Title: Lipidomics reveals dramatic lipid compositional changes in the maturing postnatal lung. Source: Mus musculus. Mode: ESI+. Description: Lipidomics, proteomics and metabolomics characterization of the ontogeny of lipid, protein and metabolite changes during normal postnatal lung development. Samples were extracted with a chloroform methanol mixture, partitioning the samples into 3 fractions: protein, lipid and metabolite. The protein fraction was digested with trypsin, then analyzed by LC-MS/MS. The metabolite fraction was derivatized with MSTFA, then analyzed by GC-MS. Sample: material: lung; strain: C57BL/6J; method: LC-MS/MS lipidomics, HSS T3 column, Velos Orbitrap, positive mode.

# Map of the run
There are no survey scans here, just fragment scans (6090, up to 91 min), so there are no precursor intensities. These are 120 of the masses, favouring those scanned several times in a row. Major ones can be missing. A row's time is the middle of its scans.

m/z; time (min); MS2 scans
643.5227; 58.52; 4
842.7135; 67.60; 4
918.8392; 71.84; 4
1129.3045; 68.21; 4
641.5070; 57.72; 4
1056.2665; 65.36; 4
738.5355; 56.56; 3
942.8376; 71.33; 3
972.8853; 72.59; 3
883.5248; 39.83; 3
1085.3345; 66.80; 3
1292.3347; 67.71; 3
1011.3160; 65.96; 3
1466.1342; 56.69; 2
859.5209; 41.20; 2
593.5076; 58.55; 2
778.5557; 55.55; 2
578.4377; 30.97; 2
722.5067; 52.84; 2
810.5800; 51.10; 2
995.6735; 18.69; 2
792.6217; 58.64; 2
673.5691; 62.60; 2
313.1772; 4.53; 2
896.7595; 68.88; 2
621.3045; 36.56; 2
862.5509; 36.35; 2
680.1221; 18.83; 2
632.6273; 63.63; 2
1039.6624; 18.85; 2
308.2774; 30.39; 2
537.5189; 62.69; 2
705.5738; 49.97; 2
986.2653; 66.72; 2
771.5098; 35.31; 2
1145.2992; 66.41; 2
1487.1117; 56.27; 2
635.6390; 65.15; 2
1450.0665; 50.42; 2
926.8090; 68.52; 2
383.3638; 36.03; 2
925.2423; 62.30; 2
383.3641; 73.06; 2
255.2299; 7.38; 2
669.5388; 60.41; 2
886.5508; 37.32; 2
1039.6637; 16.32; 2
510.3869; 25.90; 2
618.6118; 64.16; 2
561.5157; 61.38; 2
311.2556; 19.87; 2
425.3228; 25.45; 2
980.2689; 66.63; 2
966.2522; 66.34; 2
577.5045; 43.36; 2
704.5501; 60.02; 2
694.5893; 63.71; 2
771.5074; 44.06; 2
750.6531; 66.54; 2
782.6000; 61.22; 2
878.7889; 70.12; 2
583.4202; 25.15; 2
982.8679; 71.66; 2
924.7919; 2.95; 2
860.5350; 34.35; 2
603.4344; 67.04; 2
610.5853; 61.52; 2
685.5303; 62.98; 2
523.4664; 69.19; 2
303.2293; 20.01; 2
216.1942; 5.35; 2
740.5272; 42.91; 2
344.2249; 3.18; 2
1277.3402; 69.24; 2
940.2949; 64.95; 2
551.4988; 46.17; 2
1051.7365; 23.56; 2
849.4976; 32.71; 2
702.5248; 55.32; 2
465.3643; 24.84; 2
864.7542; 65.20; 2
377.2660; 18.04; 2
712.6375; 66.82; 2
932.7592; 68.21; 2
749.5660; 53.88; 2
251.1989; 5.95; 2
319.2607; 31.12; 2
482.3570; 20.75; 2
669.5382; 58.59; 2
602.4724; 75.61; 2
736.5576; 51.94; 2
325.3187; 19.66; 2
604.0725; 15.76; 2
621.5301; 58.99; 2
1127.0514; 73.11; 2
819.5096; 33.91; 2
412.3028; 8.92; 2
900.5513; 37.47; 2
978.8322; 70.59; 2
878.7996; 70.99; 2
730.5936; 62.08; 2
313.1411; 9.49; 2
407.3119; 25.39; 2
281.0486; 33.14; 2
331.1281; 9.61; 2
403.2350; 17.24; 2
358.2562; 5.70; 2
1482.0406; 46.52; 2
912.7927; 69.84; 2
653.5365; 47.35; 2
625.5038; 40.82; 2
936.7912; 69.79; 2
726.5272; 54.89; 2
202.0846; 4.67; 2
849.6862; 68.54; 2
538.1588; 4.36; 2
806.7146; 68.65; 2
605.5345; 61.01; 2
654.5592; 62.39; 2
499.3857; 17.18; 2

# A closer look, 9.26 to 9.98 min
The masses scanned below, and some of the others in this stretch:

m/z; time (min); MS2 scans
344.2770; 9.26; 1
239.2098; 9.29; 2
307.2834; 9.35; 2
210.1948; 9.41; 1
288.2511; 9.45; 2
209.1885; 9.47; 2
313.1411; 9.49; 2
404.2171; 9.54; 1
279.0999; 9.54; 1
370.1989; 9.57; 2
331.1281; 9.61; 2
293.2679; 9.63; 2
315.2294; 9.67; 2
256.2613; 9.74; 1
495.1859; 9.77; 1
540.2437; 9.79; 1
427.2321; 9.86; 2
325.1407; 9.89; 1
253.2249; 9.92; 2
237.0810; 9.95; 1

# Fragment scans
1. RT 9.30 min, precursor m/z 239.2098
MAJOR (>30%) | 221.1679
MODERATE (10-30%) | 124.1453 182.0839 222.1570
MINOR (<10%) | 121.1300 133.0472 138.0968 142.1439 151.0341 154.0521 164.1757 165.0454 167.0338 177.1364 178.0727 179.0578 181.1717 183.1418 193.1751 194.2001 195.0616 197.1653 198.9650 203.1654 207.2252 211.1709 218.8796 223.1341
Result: Ion formula C14H27N2O+; adduct and structure open. A better scan would help confirm this. Much of the strong signal is not assigned to this ion.

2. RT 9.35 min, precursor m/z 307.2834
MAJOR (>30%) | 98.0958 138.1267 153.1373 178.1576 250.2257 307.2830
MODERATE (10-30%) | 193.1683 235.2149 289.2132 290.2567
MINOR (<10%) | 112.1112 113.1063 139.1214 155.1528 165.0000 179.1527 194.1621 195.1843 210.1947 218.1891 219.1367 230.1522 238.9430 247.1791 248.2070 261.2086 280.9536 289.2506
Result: C18H35N4+; most likely C18H34N4 as [M+H]+. No structure assigned.
Chance of each structure for C18H34N4 [M+H]+:
- CC1(C)CC(=NN=C2CC(C)(C)NC(C)(C)C2)CC(C)(C)N1 0.22
- CCC1CC(=NN=C2CC(C)(C)NC(C)(C)C2)CC(C)(C)N1 0.09
- something else 0.69
Peaks:
- 307.2830 C18H35N4+ (precursor)
- 290.2567 C18H32N3+ loss of NH3
- 250.2257 C15H28N3+ loss of C3H7N
- 235.2149 C15H27N2+ loss of C3H8N2
- 218.1891 C15H24N+ loss of C3H11N3
- 210.1947 C12H24N3+ loss of C6H11N
- 195.1843 C12H23N2+ loss of C6H12N2
- 193.1683 C12H21N2+ loss of C6H14N2
- 179.1527 C11H19N2+ loss of C7H16N2
- 178.1576 C12H20N+ loss of C6H15N3
- 155.1528 C9H19N2+ loss of C9H16N2
- 153.1373 C9H17N2+ loss of C9H18N2
- 138.1267 C9H16N+ loss of C9H19N3
- 98.0958 C6H12N+

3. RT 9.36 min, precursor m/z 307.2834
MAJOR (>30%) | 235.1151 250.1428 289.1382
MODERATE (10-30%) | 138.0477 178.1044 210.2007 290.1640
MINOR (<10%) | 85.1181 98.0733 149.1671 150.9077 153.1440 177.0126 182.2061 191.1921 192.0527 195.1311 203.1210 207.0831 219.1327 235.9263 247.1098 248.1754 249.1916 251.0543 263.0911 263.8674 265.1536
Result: Ion formula C18H35N4+; adduct and structure open. A better scan would help confirm this. Much of the strong signal is not assigned to this ion.

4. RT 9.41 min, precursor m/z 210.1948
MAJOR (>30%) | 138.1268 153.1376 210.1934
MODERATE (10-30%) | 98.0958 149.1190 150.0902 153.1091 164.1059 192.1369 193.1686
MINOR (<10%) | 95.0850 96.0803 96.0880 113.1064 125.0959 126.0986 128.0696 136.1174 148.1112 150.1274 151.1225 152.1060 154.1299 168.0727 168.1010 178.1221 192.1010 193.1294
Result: Mass differences fit NH3 to 193.1686. Ranked ion formulas (unconfirmed): C12H24N3+, score 0.82. The first would be C12H23N3 as [M+H]+. If C12H24N3+: fragments: 193.1686 C12H21N2+, 153.1376 C9H17N2+, 138.1268 C9H16N+, 113.1064 C6H13N2+, 98.0958 C6H12N+, 96.0803 C6H10N+. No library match.

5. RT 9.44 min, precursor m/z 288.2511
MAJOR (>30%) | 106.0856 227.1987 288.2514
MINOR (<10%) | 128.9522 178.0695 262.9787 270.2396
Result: Likely Lauryl diethanolamide, CCCCCCCCCCCC(=O)N(CCO)CCO or a close isomer (C16H33NO3, [M+H]+). Likely class: Fatty Acyls.
Chance of each structure for C16H33NO3 [M+H]+:
- Lauryl diethanolamide, CCCCCCCCCCCC(=O)N(CCO)CCO 0.43
- something else 0.57
Peaks:
- 288.2514 C16H34NO3+ (precursor)
- 227.1987 C14H27O2+ loss of C2H7NO
- 106.0856 C4H12NO2+ loss of C12H22O

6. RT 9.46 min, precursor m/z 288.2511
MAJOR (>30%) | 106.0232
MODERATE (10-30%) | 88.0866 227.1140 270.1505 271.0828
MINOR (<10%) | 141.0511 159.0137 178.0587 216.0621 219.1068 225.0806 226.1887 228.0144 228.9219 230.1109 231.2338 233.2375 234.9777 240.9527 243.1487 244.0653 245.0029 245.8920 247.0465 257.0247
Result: Tentative composition C16H34NO3+. Much of the strong signal is not assigned to this ion.

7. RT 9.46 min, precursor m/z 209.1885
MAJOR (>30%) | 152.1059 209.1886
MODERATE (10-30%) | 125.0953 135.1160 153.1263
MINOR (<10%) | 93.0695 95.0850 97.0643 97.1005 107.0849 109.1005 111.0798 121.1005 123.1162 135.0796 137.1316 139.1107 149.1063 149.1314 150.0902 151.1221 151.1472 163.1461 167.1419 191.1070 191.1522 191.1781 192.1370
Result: C14H25O+; most likely C14H24O as [M+H]+. No structure assigned.
Peaks:
- 209.1886 C14H25O+ (precursor)
- 191.1781 C14H23+ loss of H2O
- 167.1419 C11H19O+ loss of C3H6
- 153.1263 C10H17O+ loss of C4H8
- 151.1472 C11H19+ loss of C3H6O
- 149.1314 C11H17+ loss of C3H8O
- 139.1107 C9H15O+ loss of C5H10
- 135.1160 C10H15+ loss of C4H10O
- 125.0953 C8H13O+ loss of C6H12
- 121.1005 C9H13+ loss of C5H12O
- 111.0798 C7H11O+ loss of C7H14
- 109.1005 C8H13+ loss of C6H12O
- 107.0849 C8H11+ loss of C6H14O
- 95.0850 C7H11+ loss of C7H14O

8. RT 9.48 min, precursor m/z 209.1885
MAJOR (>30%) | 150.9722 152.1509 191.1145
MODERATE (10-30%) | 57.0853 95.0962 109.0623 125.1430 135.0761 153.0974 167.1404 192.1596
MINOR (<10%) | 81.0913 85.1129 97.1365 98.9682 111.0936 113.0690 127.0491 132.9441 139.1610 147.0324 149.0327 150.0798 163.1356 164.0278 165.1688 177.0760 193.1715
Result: Ion formula C14H25O+; adduct and structure open. A better scan would help confirm this. Much of the strong signal is not assigned to this ion.

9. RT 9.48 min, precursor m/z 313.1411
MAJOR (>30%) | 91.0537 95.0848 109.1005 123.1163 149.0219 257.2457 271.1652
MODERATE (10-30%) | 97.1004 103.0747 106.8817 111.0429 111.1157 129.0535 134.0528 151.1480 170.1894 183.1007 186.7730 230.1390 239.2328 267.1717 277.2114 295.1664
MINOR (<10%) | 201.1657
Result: Tentative composition C19H21O4+. The call may need more than this one scan.
Peaks:
- 183.1007 C10H15O3+ loss of C9H6O
- 149.0219 C8H5O3+ loss of C11H16O
- 129.0535 C6H9O3+ loss of C13H12O
- 123.1163 C9H15+ loss of C10H6O4
- 111.1157 C8H15+
- 111.0429 C6H7O2+
- 109.1005 C8H13+
- 103.0747 C5H11O2+
- 97.1004 C7H13+
- 95.0848 C7H11+
- 91.0537 C7H7+

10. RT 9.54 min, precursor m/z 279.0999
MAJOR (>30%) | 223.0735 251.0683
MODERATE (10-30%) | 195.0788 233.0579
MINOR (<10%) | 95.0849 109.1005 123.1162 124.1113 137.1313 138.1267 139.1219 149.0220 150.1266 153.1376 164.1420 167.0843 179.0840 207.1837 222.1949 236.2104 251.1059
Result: C18H15O3+; most likely C18H14O3 as [M+H]+. No structure assigned.
Chance of each structure for C18H14O3 [M+H]+:
- 2-ethoxy-3-phenylnaphthalene-1,4-dione, CCOC1=C(c2ccccc2)C(=O)c2ccccc2C1=O 0.34
- 2-ethoxy-6-phenylnaphthalene-1,4-dione, CCOC1=CC(=O)c2cc(-c3ccccc3)ccc2C1=O 0.12
- 2-(4-ethoxyphenyl)naphthalene-1,4-dione, CCOc1ccc(C2=CC(=O)c3ccccc3C2=O)cc1 0.05
- 2-ethoxy-5-phenylnaphthalene-1,4-dione, CCOC1=CC(=O)c2c(cccc2-c2ccccc2)C1=O 0.03
- something else 0.46
Peaks:
- 251.0683 C16H11O3+ loss of C2H4
- 233.0579 C16H9O2+ loss of C2H6O
- 223.0735 C15H11O2+ loss of C3H4O
- 195.0788 C14H11O+ loss of C4H4O2
- 167.0843 C13H11+ loss of C5H4O3

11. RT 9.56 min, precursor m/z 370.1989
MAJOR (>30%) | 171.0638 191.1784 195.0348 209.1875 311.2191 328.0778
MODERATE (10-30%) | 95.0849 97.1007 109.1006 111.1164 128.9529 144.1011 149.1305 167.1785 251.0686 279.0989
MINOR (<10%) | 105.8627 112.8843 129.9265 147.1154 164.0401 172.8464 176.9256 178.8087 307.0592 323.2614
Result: Fragments with one fitting formula: 167.1785 C12H23+, 147.1154 C11H15+, 144.1011 C7H14NO2+, 111.1164 C8H15+, 109.1006 C8H13+, 97.1007 C7H13+, 95.0849 C7H11+. No confident formula. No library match.

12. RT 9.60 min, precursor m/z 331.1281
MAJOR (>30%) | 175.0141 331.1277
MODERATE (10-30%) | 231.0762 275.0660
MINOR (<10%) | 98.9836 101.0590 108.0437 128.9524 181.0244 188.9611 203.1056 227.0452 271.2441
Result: Tentative composition C15H24O6P+.
Chance of each structure for C15H23O6P [M+H]+:
- CCCCOP(=O)(OCC1(CO)COC1)Oc1ccccc1 (in silico) 0.15
- something else 0.85
Peaks:
- 331.1277 C15H24O6P+ (precursor)
- 275.0660 C11H16O6P+ loss of C4H8
- 231.0762 C10H16O4P+ loss of C5H8O2
- 227.0452 C10H12O4P+ loss of C5H12O2
- 175.0141 C6H8O4P+ loss of C9H16O2
- 101.0590 C5H9O2+
- 98.9836 H4O4P+

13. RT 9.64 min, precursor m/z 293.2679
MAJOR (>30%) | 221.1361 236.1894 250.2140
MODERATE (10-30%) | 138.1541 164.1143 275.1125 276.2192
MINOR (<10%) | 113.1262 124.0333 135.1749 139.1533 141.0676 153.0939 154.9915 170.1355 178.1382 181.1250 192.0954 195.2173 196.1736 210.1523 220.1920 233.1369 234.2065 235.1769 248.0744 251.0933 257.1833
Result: Ion formula C17H33N4+; adduct and structure open. A better scan would help confirm this. Much of the strong signal is not assigned to this ion.

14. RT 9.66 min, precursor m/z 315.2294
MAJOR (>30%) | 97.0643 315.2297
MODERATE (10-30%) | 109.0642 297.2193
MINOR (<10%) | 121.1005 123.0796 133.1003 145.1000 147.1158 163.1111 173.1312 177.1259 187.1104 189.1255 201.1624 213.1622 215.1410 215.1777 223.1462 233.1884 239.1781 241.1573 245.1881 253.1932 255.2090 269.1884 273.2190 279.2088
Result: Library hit: progesterone; C21H30O2; [M+H]+; CC(=O)C1CCC2C3CCC4=CC(=O)CCC4(C)C3CCC12C. Class: Lipids and lipid-like molecules > Steroids and steroid derivatives.
Peaks:
- 315.2297 C21H31O2+ (precursor)
- 297.2193 C21H29O+ loss of H2O
- 279.2088 C21H27+ loss of 2 H2O
- 273.2190 C19H29O+ loss of C2H2O
- 255.2090 C19H27+ loss of C2H4O2
- 253.1932 C19H25+ loss of C2H6O2
- 245.1881 C17H25O+ loss of C4H6O
- 241.1573 C17H21O+ loss of C4H10O
- 239.1781 C18H23+ loss of C3H8O2
- 233.1884 C16H25O+ loss of C5H6O
- 215.1777 C16H23+ loss of C5H8O2
- 215.1410 C15H19O+ loss of C6H12O
- 213.1622 C16H21+ loss of C5H10O2
- 201.1624 C15H21+ loss of C6H10O2
- 189.1255 C13H17O+ loss of C8H14O
- 187.1104 C13H15O+ loss of C8H16O
- 177.1259 C12H17O+ loss of C9H14O
- 173.1312 C13H17+ loss of C8H14O2
- 163.1111 C11H15O+ loss of C10H16O
- 147.1158 C11H15+ loss of C10H16O2
- 145.1000 C11H13+ loss of C10H18O2
- 133.1003 C10H13+ loss of C11H18O2
- 123.0796 C8H11O+ loss of C13H20O
- 121.1005 C9H13+ loss of C12H18O2
- 109.0642 C7H9O+
- 97.0643 C6H9O+

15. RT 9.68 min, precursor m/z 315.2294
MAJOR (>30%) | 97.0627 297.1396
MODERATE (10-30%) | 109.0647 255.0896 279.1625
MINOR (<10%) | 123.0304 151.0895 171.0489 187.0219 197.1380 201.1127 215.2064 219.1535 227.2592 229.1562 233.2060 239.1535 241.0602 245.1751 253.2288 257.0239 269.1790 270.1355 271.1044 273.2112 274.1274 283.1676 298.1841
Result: Ion formula C21H31O2+; adduct and structure open. A better scan would help confirm this. Much of the strong signal is not assigned to this ion.

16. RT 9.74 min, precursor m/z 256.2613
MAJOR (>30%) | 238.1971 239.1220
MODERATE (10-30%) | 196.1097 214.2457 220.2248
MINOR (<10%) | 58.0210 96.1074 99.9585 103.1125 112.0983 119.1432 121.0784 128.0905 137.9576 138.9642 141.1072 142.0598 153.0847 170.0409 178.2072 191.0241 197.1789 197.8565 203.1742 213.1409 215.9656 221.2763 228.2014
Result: Tentative composition C16H34NO+. Much of the strong signal is not assigned to this ion.

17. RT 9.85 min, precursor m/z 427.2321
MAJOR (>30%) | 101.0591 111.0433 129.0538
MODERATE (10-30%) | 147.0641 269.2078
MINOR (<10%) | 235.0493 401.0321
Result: Fragments with one fitting formula: 129.0538 C6H9O3+, 111.0433 C6H7O2+, 101.0591 C5H9O2+. No confident formula. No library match.

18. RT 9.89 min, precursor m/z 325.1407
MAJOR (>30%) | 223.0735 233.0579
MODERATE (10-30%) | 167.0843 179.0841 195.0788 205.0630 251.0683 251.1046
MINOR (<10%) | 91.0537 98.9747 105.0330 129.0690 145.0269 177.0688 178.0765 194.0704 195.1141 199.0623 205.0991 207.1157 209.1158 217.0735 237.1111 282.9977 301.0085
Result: C20H21O4+; most likely C20H20O4 as [M+H]+. No structure assigned.
Chance of each structure for C20H20O4 [M+H]+:
- diethyl (E)-2,3-diphenylbut-2-enedioate, CCOC(=O)C(=C(C(=O)OCC)c1ccccc1)c1ccccc1 0.32
- something else 0.68
Peaks:
- 251.1046 C17H15O2+ loss of C3H6O2
- 251.0683 C16H11O3+ loss of C4H10O
- 223.0735 C15H11O2+ loss of C5H10O2
- 205.0630 C15H9O+ loss of C5H12O3
- 195.0788 C14H11O+ loss of C6H10O3
- 179.0841 C14H11+ loss of C6H10O4
- 167.0843 C13H11+ loss of C7H10O4
- 129.0690 C10H9+ loss of C10H12O4

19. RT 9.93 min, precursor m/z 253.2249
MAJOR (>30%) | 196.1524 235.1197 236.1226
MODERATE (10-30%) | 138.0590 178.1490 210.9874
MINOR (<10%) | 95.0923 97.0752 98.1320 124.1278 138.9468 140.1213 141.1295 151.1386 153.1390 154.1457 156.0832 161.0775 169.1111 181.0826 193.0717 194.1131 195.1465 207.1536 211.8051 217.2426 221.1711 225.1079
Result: Ion formula C15H29N2O+; adduct and structure open. A better scan would help confirm this. Much of the strong signal is not assigned to this ion.

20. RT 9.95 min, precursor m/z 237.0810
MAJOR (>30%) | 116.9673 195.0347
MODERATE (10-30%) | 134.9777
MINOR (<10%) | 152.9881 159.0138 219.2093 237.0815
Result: Likely inorganic or metal-containing ion.

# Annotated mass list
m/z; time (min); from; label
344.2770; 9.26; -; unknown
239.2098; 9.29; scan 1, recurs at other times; probably C14H27N2O+ (the spectrum may be mixed) (perhaps background, or a peak's tail)
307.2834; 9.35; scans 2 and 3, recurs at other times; probably C18H34N4 [M+H]+ (perhaps background, or a peak's tail)
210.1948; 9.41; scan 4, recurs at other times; unknown (perhaps background, or a peak's tail)
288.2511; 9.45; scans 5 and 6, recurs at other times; likely Lauryl diethanolamide or an isomer, C16H33NO3 [M+H]+, usually a lab contaminant (perhaps background, or a peak's tail)
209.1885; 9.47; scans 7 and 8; probably C14H24O [M+H]+
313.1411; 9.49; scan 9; tentatively C19H21O4+
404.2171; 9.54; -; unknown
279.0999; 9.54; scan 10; probably C18H14O3 [M+H]+
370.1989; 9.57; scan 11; unknown
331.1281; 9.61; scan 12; tentatively C15H24O6P+
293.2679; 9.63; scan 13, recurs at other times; probably C17H33N4+ (the spectrum may be mixed) (perhaps background, or a peak's tail)
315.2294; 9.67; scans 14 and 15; putatively progesterone, C21H30O2 [M+H]+
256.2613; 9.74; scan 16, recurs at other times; tentatively C16H34NO+ (the spectrum may be mixed) (perhaps background, or a peak's tail)
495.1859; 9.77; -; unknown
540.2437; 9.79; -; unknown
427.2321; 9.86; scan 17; unknown
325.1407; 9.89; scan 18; probably C20H20O4 [M+H]+
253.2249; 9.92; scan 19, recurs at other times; probably C15H29N2O+ (the spectrum may be mixed) (perhaps background, or a peak's tail)
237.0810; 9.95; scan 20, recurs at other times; probably an inorganic or metal-containing ion (perhaps background, or a peak's tail)